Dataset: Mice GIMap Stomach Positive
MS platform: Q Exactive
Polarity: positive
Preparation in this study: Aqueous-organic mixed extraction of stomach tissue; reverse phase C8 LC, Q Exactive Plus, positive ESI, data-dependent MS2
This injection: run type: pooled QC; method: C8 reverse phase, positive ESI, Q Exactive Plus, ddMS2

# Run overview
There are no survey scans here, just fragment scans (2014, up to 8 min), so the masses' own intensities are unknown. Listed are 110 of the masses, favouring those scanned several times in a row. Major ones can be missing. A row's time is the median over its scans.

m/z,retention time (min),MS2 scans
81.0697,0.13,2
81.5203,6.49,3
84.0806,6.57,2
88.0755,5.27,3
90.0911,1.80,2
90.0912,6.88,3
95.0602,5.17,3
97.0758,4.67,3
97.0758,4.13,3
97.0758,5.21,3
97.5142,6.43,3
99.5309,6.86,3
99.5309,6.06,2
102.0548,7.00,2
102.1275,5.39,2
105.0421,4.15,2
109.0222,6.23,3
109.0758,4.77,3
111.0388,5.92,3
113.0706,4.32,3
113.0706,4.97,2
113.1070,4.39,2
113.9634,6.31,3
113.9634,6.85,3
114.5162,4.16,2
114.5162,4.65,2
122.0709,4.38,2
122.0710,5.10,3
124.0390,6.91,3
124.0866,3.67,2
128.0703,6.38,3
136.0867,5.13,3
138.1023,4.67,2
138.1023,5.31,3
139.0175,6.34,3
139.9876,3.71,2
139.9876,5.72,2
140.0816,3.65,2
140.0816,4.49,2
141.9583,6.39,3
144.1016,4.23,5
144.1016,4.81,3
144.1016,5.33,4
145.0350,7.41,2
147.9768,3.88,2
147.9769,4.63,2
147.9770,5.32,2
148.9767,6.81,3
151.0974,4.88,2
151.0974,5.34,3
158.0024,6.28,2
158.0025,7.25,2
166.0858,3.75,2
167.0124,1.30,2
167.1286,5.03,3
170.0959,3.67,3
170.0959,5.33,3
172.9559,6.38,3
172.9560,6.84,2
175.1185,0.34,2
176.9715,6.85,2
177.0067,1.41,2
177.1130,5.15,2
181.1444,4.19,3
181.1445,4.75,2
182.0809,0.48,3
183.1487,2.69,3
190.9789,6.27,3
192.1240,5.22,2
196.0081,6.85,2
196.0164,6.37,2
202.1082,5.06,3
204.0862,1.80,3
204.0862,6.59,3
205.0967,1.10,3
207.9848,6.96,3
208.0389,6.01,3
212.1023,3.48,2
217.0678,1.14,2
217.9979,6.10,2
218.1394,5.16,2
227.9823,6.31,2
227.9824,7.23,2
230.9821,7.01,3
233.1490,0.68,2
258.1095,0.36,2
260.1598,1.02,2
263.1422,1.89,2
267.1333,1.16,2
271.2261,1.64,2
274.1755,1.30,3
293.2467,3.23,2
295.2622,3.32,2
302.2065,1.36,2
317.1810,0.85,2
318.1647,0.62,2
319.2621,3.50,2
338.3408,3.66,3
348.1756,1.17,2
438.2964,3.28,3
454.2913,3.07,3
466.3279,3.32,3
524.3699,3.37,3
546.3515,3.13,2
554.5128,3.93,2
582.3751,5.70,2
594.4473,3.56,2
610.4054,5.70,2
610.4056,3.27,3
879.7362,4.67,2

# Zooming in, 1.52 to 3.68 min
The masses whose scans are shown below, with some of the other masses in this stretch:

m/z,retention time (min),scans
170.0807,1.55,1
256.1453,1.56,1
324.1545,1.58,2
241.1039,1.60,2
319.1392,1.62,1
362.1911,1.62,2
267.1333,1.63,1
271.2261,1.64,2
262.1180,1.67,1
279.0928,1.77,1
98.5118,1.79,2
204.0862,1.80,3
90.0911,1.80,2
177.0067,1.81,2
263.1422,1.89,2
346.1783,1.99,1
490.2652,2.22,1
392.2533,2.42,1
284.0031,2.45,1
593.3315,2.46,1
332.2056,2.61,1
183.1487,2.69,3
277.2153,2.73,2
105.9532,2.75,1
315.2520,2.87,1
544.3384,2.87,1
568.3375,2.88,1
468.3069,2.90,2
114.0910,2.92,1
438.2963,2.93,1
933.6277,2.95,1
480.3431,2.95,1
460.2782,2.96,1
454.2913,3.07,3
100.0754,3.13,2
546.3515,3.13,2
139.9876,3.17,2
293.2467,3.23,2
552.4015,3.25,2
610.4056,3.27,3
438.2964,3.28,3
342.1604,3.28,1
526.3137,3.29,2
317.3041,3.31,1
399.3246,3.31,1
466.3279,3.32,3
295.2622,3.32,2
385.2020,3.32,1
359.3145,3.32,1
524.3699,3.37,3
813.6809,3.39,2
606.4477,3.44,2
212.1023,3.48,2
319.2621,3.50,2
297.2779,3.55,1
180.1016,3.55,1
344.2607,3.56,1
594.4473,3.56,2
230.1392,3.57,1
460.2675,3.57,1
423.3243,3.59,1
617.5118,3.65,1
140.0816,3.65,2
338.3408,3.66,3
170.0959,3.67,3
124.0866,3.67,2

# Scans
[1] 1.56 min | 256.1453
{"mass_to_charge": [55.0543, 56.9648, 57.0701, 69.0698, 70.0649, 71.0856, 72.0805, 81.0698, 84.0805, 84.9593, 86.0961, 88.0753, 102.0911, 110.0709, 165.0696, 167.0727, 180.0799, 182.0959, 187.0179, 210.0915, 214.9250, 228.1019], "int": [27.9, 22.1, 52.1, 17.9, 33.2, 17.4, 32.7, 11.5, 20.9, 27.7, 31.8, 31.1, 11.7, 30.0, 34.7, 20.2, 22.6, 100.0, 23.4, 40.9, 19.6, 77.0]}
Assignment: Small ions: 110.0709 C5H8N3+, 102.0911 C5H12NO+, 88.0753 C4H10NO+, 86.0961 C5H12N+, 84.0805 C5H10N+, 81.0698 C6H9+, 72.0805 C4H10N+, 71.0856 C5H11+, 70.0649 C4H8N+, 69.0698 C5H9+, 57.0701 C4H9+, 55.0543 C4H7+. Possible markers: 110.0709 (histidine immonium), 86.0961 (leucine or isoleucine immonium), 84.0805 (lysine or pipecolate immonium).

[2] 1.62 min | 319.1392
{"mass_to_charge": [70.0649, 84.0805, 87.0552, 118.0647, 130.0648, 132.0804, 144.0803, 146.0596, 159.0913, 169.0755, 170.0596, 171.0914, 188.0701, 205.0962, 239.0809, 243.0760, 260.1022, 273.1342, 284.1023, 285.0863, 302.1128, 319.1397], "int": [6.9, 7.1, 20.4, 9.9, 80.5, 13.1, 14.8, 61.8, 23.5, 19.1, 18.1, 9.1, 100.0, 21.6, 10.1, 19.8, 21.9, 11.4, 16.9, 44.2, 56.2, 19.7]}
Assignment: Likely Asn-Trp, NC(=O)CC(N)C(=O)NC(Cc1c[nH]c2ccccc12)C(=O)O or a close isomer (C15H18N4O4, [M+H]+). Class: Carboxylic acids and derivatives.
Peak assignments:
  m/z 319.1397 C15H19N4O4+ precursor
  m/z 302.1128 C15H16N3O4+ (loss of NH3)
  m/z 284.1023 C15H14N3O3+ (loss of H2O + NH3)
  m/z 273.1342 C14H17N4O2+ (loss of CH2O2)
  m/z 260.1022 C13H14N3O3+ (loss of C2H5NO)
  m/z 243.0760 C13H11N2O3+ (loss of C2H8N2O)
  m/z 239.0809 C14H11N2O2+
  m/z 205.0962 C11H13N2O2+
  m/z 188.0701 C11H10NO2+
  m/z 171.0914 C11H11N2+
  m/z 170.0596 C11H8NO+
  m/z 169.0755 C11H9N2+
  m/z 159.0913 C10H11N2+
  m/z 146.0596 C9H8NO+
  m/z 144.0803 C10H10N+
  m/z 132.0804 C9H10N+
  m/z 130.0648 C9H8N+
  m/z 118.0647 C8H8N+
  m/z 87.0552 C3H7N2O+
  m/z 84.0805 C5H10N+
  m/z 70.0649 C4H8N+

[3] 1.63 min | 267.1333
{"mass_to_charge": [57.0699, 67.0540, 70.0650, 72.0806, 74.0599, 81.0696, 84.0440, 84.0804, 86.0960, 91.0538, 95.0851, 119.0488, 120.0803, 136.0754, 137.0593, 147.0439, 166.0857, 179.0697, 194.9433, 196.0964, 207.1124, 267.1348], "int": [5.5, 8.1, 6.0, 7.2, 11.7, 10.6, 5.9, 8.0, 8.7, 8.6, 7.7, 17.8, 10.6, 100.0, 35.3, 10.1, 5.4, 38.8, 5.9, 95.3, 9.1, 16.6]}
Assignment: Tentatively COC(=O)C(Cc1ccc(O)cc1)NC(=O)C(C)N or a related isomer (C13H18N2O4, [M+H]+). Class: Carboxylic acids and derivatives.
Possible structures for C13H18N2O4 [M+H]+ (probability):
  0.40 COC(=O)C(Cc1ccc(O)cc1)NC(=O)C(C)N
  0.60 not listed
Peak assignments:
  m/z 267.1348 C13H19N2O4+ precursor
  m/z 207.1124 C11H15N2O2+ (loss of C2H4O2)
  m/z 196.0964 C10H14NO3+ (loss of C3H5NO)
  m/z 179.0697 C10H11O3+ (loss of C3H8N2O)
  m/z 166.0857 C9H12NO2+
  m/z 147.0439 C9H7O2+
  m/z 137.0593 C8H9O2+
  m/z 136.0754 C8H10NO+
  m/z 120.0803 C8H10N+
  m/z 119.0488 C8H7O+
  m/z 95.0851 C7H11+
  m/z 91.0538 C7H7+
  m/z 86.0960 C5H12N+
  m/z 84.0804 C5H10N+
  m/z 84.0440 C4H6NO+
  m/z 81.0696 C6H9+
  m/z 74.0599 C3H8NO+
  m/z 72.0806 C4H10N+
  m/z 70.0650 C4H8N+
  m/z 67.0540 C5H7+
  m/z 57.0699 C4H9+

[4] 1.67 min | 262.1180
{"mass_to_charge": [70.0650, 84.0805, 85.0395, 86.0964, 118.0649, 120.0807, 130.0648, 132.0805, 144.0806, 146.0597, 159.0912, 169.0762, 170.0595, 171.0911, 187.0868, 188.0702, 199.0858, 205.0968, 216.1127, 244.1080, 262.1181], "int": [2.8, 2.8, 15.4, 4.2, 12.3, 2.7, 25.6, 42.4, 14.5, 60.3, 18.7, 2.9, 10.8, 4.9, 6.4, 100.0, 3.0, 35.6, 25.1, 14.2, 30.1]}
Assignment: Tentatively Glycyl-tryptophan, NCC(=O)NC(Cc1c[nH]c2ccccc12)C(=O)O or a related isomer (C13H15N3O3, [M+H]+). Class: Carboxylic acids and derivatives.
Peak assignments:
  m/z 262.1181 C13H16N3O3+ precursor
  m/z 244.1080 C13H14N3O2+ (loss of H2O)
  m/z 216.1127 C12H14N3O+ (loss of CH2O2)
  m/z 205.0968 C11H13N2O2+ (loss of C2H3NO)
  m/z 188.0702 C11H10NO2+ (loss of C2H6N2O)
  m/z 187.0868 C11H11N2O+ (loss of C2H5NO2)
  m/z 171.0911 C11H11N2+ (loss of C2H5NO3)
  m/z 170.0595 C11H8NO+ (loss of C2H8N2O2)
  m/z 159.0912 C10H11N2+
  m/z 146.0597 C9H8NO+
  m/z 144.0806 C10H10N+
  m/z 132.0805 C9H10N+
  m/z 130.0648 C9H8N+
  m/z 118.0649 C8H8N+
  m/z 86.0964 C5H12N+
  m/z 85.0395 C3H5N2O+

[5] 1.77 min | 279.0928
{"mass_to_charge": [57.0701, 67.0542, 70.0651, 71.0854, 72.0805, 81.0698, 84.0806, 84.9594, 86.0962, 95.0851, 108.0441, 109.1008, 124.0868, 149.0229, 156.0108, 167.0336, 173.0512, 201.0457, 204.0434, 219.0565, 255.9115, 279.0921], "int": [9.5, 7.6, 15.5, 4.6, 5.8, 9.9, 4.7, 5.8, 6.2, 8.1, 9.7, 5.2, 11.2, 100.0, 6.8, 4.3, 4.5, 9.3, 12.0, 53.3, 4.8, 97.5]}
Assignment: Small ions: 124.0868 C6H10N3+, 95.0851 C7H11+, 86.0962 C5H12N+, 72.0805 C4H10N+, 70.0651 C4H8N+, 67.0542 C5H7+, 57.0701 C4H9+. Possible markers: 70.0651 (proline immonium).

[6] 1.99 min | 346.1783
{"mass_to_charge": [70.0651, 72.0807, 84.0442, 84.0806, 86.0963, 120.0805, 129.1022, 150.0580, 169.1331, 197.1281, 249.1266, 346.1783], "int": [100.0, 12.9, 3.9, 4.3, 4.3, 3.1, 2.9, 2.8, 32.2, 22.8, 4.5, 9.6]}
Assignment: Likely Pro-Val-Met, CSCCC(NC(=O)C(NC(=O)C1CCCN1)C(C)C)C(=O)O or a close isomer (C15H27N3O4S, [M+H]+). Class: Carboxylic acids and derivatives.
Peak assignments:
  m/z 346.1783 C15H28N3O4S+ precursor
  m/z 249.1266 C10H21N2O3S+ (loss of C5H7NO)
  m/z 197.1281 C10H17N2O2+
  m/z 169.1331 C9H17N2O+
  m/z 86.0963 C5H12N+
  m/z 84.0806 C5H10N+
  m/z 72.0807 C4H10N+
  m/z 70.0651 C4H8N+

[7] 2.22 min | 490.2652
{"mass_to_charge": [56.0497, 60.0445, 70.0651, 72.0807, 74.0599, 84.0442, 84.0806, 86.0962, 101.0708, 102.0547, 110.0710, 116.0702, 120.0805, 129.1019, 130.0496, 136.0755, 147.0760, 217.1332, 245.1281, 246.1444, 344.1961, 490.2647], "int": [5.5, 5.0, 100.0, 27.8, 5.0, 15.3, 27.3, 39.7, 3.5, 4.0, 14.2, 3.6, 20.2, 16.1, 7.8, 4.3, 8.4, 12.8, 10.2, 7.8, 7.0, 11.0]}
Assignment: Likely formula C24H35N5O6 ([M+H]+, ion C24H36N5O6+).
Possible structures for C24H35N5O6 [M+H]+ (probability):
  0.17 CC(C)C(NC(=O)C(Cc1ccccc1)NC(=O)C1CCCN1)C(=O)NC(CCC(N)=O)C(=O)O (in silico)
  0.83 not listed
Peak assignments:
  m/z 490.2647 C24H36N5O6+ precursor
  m/z 344.1961 C19H26N3O3+
  m/z 246.1444 C10H20N3O4+
  m/z 245.1281 C14H17N2O2+
  m/z 217.1332 C13H17N2O+
  m/z 147.0760 C5H11N2O3+
  m/z 136.0755 C8H10NO+
  m/z 130.0496 C5H8NO3+
  m/z 129.1019 C6H13N2O+
  m/z 120.0805 C8H10N+
  m/z 110.0710 C5H8N3+
  m/z 86.0962 C5H12N+
  m/z 84.0806 C5H10N+
  m/z 84.0442 C4H6NO+
  m/z 74.0599 C3H8NO+
  m/z 72.0807 C4H10N+
  m/z 70.0651 C4H8N+
  m/z 60.0445 C2H6NO+
  m/z 56.0497 C3H6N+

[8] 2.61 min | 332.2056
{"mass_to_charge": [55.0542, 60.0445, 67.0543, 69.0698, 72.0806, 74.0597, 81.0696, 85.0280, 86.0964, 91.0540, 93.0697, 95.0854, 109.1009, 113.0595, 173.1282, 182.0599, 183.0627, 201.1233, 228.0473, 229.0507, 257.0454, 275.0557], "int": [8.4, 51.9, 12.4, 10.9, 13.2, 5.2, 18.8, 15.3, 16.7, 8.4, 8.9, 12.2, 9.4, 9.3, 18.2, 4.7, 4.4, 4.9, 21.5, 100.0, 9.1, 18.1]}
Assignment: Small ions: 173.1282 C8H17N2O2+, 113.0595 C6H9O2+, 109.1009 C8H13+, 95.0854 C7H11+, 93.0697 C7H9+, 91.0540 C7H7+, 86.0964 C5H12N+, 85.0280 C4H5O2+, 81.0696 C6H9+, 74.0597 C3H8NO+, 72.0806 C4H10N+, 69.0698 C5H9+, 67.0543 C5H7+, 60.0445 C2H6NO+, 55.0542 C4H7+. Possible markers: 86.0964 (leucine or isoleucine immonium).

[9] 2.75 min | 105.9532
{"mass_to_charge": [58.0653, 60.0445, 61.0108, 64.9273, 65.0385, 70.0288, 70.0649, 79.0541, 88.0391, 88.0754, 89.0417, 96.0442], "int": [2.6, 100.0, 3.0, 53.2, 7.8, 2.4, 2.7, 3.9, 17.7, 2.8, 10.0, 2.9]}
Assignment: Unknown.

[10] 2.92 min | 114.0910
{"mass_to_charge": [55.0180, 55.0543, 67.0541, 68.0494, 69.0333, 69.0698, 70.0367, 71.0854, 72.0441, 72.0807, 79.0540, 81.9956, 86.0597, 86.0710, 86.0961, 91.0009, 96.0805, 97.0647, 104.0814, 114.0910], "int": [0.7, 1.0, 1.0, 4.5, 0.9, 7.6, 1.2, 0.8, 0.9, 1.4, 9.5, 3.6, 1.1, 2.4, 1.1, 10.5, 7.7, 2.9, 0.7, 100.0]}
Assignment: The ion is C6H12NO+.
Peak assignments:
  m/z 114.0910 C6H12NO+ precursor
  m/z 97.0647 C6H9O+ (loss of NH3)
  m/z 96.0805 C6H10N+ (loss of H2O)
  m/z 86.0961 C5H12N+ (loss of CO)
  m/z 86.0597 C4H8NO+ (loss of C2H4)
  m/z 79.0540 C6H7+ (loss of H2O + NH3)
  m/z 72.0807 C4H10N+ (loss of C2H2O)
  m/z 72.0441 C3H6NO+ (loss of C3H6)
  m/z 71.0854 C5H11+ (loss of HNCO)
  m/z 69.0698 C5H9+ (loss of CH3NO)
  m/z 69.0333 C4H5O+ (loss of C2H7N)
  m/z 68.0494 C4H6N+ (loss of C2H6O)
  m/z 67.0541 C5H7+ (loss of CH5NO)
  m/z 55.0543 C4H7+ (loss of C2H5NO)
  m/z 55.0180 C3H3O+ (loss of C3H9N)

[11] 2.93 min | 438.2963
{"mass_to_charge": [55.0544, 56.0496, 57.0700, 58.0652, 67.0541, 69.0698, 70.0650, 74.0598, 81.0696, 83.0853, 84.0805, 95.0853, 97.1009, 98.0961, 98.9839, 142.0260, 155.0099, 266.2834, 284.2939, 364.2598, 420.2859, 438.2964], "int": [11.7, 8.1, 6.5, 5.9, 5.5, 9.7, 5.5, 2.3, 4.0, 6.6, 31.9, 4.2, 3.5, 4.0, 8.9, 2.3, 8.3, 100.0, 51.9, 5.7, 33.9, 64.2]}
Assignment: C21H44NO6P, [M+H]+: LPE O-16:1 or an isomer (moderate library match). The chain is known only by its carbons and double bonds. Belongs to ether lysophosphatidylethanolamine.
Peak assignments:
  m/z 438.2964 C21H45NO6P+ precursor
  m/z 420.2859 C21H43NO5P+ (loss of H2O)
  m/z 364.2598 C18H39NO4P+ (loss of C3H6O2)
  m/z 284.2939 C18H38NO+
  m/z 266.2834 C18H36N+
  m/z 155.0099 C3H8O5P+
  m/z 142.0260 C2H9NO4P+
  m/z 98.9839 H4O4P+
  m/z 98.0961 C6H12N+
  m/z 97.1009 C7H13+
  m/z 95.0853 C7H11+
  m/z 84.0805 C5H10N+
  m/z 83.0853 C6H11+
  m/z 81.0696 C6H9+

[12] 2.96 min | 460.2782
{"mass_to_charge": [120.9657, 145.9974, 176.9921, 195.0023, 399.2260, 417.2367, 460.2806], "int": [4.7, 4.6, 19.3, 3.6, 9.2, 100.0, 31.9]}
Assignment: Comes out with scan 11, and together they fit one molecule, C21H44NO6P, as [M+H]+ there and [M+Na]+ here. A weak lead: LPE O-16:1, C21H44NO6P, [M+Na]+.
Peak assignments:
  m/z 460.2806 C21H44NNaO6P+ precursor
  m/z 417.2367 C19H39NaO6P+ (loss of C2H5N)
  m/z 399.2260 C19H37NaO5P+ (loss of C2H7NO)
  m/z 176.9921 C3H7NaO5P+
  m/z 145.9974 C2H6NNaO3P+

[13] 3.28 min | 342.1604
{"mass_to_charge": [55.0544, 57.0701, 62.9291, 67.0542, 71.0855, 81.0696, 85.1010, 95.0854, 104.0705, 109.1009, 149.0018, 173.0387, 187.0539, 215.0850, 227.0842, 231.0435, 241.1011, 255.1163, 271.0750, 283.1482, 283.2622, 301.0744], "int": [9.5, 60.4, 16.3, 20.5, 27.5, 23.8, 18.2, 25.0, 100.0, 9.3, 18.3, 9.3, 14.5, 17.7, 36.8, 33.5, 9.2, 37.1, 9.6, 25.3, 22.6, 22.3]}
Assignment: Small ions: 109.1009 C8H13+, 104.0705 C4H10NO2+, 95.0854 C7H11+, 85.1010 C6H13+, 81.0696 C6H9+, 71.0855 C5H11+, 67.0542 C5H7+, 57.0701 C4H9+, 55.0544 C4H7+. Formula candidates: C19H21FN3O2+, score 0.08.

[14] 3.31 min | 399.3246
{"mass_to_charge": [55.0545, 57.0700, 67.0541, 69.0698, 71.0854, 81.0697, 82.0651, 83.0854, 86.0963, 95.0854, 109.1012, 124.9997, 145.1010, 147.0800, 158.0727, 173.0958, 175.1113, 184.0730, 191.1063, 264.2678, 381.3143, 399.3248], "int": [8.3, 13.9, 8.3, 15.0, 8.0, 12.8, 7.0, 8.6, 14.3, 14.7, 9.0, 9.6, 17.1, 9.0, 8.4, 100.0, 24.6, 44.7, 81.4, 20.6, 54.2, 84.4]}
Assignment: Precursor loses H2O to 381.3143. Small ions: 145.1010 C11H13+, 109.1012 C8H13+, 95.0854 C7H11+, 86.0963 C5H12N+, 83.0854 C6H11+, 82.0651 C5H8N+, 81.0697 C6H9+, 71.0854 C5H11+, 69.0698 C5H9+, 67.0541 C5H7+, 57.0700 C4H9+, 55.0545 C4H7+.

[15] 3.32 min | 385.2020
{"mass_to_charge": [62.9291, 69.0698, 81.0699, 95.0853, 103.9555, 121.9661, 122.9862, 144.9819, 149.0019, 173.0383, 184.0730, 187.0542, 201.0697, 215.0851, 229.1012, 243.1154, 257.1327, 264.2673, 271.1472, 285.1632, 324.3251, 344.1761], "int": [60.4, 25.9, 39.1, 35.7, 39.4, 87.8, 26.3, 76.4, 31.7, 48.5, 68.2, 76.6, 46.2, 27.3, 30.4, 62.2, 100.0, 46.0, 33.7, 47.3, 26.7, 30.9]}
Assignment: Small ions: 95.0853 C7H11+, 81.0699 C6H9+, 69.0698 C5H9+.

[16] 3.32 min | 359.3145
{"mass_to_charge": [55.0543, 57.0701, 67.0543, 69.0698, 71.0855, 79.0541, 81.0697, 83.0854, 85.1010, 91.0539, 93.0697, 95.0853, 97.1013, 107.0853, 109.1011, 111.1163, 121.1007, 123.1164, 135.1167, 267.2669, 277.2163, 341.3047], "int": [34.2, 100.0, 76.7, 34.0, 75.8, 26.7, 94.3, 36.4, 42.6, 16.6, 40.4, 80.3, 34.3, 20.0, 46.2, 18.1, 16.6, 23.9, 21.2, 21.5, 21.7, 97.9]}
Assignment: A weak lead: MG 18:0, C21H42O4, [M+H]+.
Peak assignments:
  m/z 341.3047 C21H41O3+ (loss of H2O)
  m/z 267.2669 C18H35O+ (loss of C3H8O3)
  m/z 135.1167 C10H15+
  m/z 123.1164 C9H15+
  m/z 121.1007 C9H13+
  m/z 111.1163 C8H15+
  m/z 109.1011 C8H13+
  m/z 107.0853 C8H11+
  m/z 97.1013 C7H13+
  m/z 95.0853 C7H11+
  m/z 93.0697 C7H9+
  m/z 91.0539 C7H7+
  m/z 85.1010 C6H13+
  m/z 83.0854 C6H11+
  m/z 81.0697 C6H9+
  m/z 79.0541 C6H7+
  m/z 71.0855 C5H11+
  m/z 69.0698 C5H9+
  m/z 67.0543 C5H7+
  m/z 57.0701 C4H9+
  m/z 55.0543 C4H7+

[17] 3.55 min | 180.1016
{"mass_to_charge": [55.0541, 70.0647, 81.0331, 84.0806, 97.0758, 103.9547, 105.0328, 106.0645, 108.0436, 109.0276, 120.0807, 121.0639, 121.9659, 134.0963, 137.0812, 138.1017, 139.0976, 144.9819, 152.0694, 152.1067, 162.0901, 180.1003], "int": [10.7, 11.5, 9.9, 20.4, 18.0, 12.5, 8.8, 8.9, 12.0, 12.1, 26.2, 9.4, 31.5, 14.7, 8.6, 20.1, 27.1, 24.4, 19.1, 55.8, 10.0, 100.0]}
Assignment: The ion is C10H14NO2+.
Peak assignments:
  m/z 180.1003 C10H14NO2+ precursor
  m/z 162.0901 C10H12NO+ (loss of H2O)
  m/z 152.1067 C9H14NO+ (loss of CO)
  m/z 152.0694 C8H10NO2+ (loss of C2H4)
  m/z 134.0963 C9H12N+ (loss of CH2O2)
  m/z 121.0639 C8H9O+ (loss of C2H5NO)
  m/z 120.0807 C8H10N+ (loss of C2H4O2)
  m/z 109.0276 C6H5O2+ (loss of C4H9N)
  m/z 108.0436 C6H6NO+ (loss of C4H8O)
  m/z 106.0645 C7H8N+ (loss of C3H6O2)
  m/z 105.0328 C7H5O+ (loss of C3H9NO)
  m/z 84.0806 C5H10N+ (loss of C5H4O2)
  m/z 81.0331 C5H5O+ (loss of C5H9NO)
  m/z 70.0647 C4H8N+
  m/z 55.0541 C4H7+

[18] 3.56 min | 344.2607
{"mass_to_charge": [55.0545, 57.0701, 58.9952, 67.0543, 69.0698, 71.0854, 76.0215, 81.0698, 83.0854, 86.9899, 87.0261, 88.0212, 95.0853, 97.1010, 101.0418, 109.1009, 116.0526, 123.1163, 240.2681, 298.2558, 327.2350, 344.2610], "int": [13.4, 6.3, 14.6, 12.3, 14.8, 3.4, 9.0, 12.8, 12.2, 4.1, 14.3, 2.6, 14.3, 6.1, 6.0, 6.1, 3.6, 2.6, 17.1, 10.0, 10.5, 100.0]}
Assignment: Likely formula C19H37NO2S ([M+H]+, ion C19H38NO2S+). Class: Carboxylic acids and derivatives.
Possible structures for C19H37NO2S [M+H]+ (probability):
  0.21 CCCCCCCCCCCCCCCC1NC(C(=O)O)CS1 (in silico)
  0.79 not listed
Peak assignments:
  m/z 344.2610 C19H38NO2S+ precursor
  m/z 327.2350 C19H35O2S+ (loss of NH3)
  m/z 298.2558 C18H36NS+ (loss of CH2O2)
  m/z 240.2681 C16H34N+
  m/z 123.1163 C9H15+
  m/z 116.0526 C5H10NS+
  m/z 109.1009 C8H13+
  m/z 101.0418 C5H9S+
  m/z 97.1010 C7H13+
  m/z 95.0853 C7H11+
  m/z 88.0212 C3H6NS+
  m/z 87.0261 C4H7S+
  m/z 86.9899 C3H3OS+
  m/z 83.0854 C6H11+
  m/z 81.0698 C6H9+
  m/z 76.0215 C2H6NS+
  m/z 71.0854 C5H11+
  m/z 69.0698 C5H9+
  m/z 67.0543 C5H7+
  m/z 58.9952 C2H3S+
  m/z 57.0701 C4H9+
  m/z 55.0545 C4H7+

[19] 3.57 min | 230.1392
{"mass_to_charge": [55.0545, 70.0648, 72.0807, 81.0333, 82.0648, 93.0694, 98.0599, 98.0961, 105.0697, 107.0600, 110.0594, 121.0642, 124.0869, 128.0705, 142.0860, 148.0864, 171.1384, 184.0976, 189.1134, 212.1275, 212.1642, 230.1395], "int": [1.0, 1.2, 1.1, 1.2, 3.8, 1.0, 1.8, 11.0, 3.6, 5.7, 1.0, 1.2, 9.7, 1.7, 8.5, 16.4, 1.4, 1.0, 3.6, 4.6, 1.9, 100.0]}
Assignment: Ion formula probably C12H16N5+.
Peak assignments:
  m/z 230.1395 C12H16N5+ precursor
  m/z 189.1134 C10H13N4+ (loss of C2H3N)
  m/z 148.0864 C8H10N3+ (loss of C4H6N2)
  m/z 124.0869 C6H10N3+
  m/z 107.0600 C6H7N2+
  m/z 105.0697 C8H9+
  m/z 98.0961 C6H12N+
  m/z 93.0694 C7H9+
  m/z 82.0648 C5H8N+
  m/z 72.0807 C4H10N+
  m/z 70.0648 C4H8N+
  m/z 55.0545 C4H7+

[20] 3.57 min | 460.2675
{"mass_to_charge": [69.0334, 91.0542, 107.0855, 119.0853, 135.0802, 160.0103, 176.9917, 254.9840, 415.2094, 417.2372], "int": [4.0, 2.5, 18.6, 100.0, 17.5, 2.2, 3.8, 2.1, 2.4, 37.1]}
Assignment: Small ions: 135.0802 C9H11O+, 119.0853 C9H11+, 107.0855 C8H11+.

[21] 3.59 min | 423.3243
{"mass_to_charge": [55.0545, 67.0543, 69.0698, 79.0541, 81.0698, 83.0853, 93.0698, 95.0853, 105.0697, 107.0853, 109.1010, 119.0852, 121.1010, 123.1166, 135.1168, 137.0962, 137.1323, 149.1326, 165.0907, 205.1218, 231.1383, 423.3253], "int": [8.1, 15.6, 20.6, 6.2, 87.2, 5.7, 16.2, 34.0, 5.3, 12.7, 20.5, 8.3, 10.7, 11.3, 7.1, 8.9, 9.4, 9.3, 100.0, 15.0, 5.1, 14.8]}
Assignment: The ion is C29H43O2+. Class: Prenol lipids.
Peak assignments:
  m/z 423.3253 C29H43O2+ precursor
  m/z 231.1383 C15H19O2+
  m/z 205.1218 C13H17O2+
  m/z 165.0907 C10H13O2+
  m/z 149.1326 C11H17+
  m/z 137.1323 C10H17+
  m/z 137.0962 C9H13O+
  m/z 135.1168 C10H15+
  m/z 123.1166 C9H15+
  m/z 121.1010 C9H13+
  m/z 119.0852 C9H11+
  m/z 109.1010 C8H13+
  m/z 107.0853 C8H11+
  m/z 105.0697 C8H9+
  m/z 95.0853 C7H11+
  m/z 93.0698 C7H9+
  m/z 83.0853 C6H11+
  m/z 81.0698 C6H9+
  m/z 79.0541 C6H7+
  m/z 69.0698 C5H9+
  m/z 67.0543 C5H7+
  m/z 55.0545 C4H7+

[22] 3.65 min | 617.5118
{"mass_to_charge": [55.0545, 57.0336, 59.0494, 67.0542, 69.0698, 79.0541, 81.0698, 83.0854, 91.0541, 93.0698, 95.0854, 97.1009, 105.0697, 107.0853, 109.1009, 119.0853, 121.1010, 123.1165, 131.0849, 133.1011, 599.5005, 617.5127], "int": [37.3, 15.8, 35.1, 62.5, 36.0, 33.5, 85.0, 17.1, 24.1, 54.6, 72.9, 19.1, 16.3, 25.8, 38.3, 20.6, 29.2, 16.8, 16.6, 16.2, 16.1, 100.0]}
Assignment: Level 3: related to DG 36:6, with +H4 (+4.0313 Da). So [M+H]+ of C39H68O5. Likely change: four more hydrogens. The formula is firmer than the structure.
Peak assignments:
  m/z 617.5127 C39H69O5+ precursor
  m/z 133.1011 C10H13+
  m/z 131.0849 C10H11+
  m/z 123.1165 C9H15+
  m/z 121.1010 C9H13+
  m/z 119.0853 C9H11+
  m/z 109.1009 C8H13+
  m/z 107.0853 C8H11+
  m/z 105.0697 C8H9+
  m/z 97.1009 C7H13+
  m/z 95.0854 C7H11+
  m/z 93.0698 C7H9+
  m/z 91.0541 C7H7+
  m/z 83.0854 C6H11+
  m/z 81.0698 C6H9+
  m/z 79.0541 C6H7+
  m/z 69.0698 C5H9+
  m/z 67.0542 C5H7+
  m/z 57.0336 C3H5O+
  m/z 55.0545 C4H7+

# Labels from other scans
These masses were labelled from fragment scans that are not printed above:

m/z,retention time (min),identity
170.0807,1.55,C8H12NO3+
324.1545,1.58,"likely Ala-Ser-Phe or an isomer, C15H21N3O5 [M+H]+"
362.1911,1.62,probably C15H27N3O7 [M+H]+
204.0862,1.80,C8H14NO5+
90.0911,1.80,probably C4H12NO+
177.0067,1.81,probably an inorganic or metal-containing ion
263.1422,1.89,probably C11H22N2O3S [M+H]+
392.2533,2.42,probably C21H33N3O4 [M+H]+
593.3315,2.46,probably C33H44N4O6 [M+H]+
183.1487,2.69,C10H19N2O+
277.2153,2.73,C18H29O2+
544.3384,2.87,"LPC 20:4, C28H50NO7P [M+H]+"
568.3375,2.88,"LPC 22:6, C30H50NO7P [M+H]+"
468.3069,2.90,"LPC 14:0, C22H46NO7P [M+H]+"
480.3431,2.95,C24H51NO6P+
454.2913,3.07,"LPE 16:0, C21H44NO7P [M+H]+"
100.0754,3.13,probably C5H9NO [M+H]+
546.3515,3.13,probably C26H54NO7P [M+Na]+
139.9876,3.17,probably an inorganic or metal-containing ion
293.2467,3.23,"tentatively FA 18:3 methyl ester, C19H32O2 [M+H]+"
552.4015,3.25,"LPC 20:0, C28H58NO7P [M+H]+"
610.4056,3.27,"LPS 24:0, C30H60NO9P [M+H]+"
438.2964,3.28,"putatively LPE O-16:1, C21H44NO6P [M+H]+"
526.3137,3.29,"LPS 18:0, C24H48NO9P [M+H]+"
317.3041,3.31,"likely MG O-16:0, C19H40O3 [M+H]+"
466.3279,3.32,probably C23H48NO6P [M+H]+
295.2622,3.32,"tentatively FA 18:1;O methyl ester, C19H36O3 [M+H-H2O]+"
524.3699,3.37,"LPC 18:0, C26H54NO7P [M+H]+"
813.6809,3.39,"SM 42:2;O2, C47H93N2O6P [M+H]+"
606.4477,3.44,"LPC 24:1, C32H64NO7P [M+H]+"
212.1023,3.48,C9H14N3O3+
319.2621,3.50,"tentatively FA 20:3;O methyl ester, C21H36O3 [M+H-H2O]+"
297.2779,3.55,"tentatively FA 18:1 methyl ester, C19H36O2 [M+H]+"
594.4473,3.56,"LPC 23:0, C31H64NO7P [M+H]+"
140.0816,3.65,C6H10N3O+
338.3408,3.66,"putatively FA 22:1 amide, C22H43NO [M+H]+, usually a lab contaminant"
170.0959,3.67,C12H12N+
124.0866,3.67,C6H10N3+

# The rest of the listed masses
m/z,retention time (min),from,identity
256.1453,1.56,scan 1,not assigned
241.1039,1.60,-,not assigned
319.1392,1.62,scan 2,"likely Asn-Trp or an isomer, C15H18N4O4 [M+H]+"
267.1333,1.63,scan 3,"tentatively COC(=O)C(Cc1ccc(O)cc1)NC(=O)C(C)N or an isomer, C13H18N2O4 [M+H]+"
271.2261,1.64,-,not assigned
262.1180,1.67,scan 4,"tentatively Glycyl-tryptophan or an isomer, C13H15N3O3 [M+H]+"
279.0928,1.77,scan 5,not assigned
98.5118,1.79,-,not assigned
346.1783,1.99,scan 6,"likely Pro-Val-Met or an isomer, C15H27N3O4S [M+H]+"
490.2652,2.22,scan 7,probably C24H35N5O6 [M+H]+
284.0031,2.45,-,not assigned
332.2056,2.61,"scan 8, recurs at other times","not assigned (perhaps background, or a peak's tail)"
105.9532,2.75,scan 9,not assigned
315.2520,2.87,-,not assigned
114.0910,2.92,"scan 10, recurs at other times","C6H12NO+ (perhaps background, or a peak's tail)"
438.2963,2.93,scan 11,"tentatively LPE O-16:1 or an isomer, C21H44NO6P [M+H]+"
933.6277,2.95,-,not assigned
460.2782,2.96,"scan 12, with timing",probably [M+Na]+ of the molecule that gives 438.2963 (tentatively LPE O-16:1 or an isomer)
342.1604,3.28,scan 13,not assigned
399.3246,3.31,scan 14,not assigned
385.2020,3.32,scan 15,not assigned
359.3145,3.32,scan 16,"tentatively MG 18:0, C21H42O4 [M+H]+"
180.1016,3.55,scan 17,C10H14NO2+
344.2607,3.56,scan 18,probably C19H37NO2S [M+H]+
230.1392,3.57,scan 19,tentatively C12H16N5+
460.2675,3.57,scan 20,not assigned
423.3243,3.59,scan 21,C29H43O2+
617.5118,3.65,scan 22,probably C39H68O5 [M+H]+

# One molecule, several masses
- At 2.93 min, 2 masses probably come from one molecule, tentatively LPE O-16:1 or an isomer (C21H44NO6P): 438.2963 [M+H]+ and 460.2782 [M+Na]+.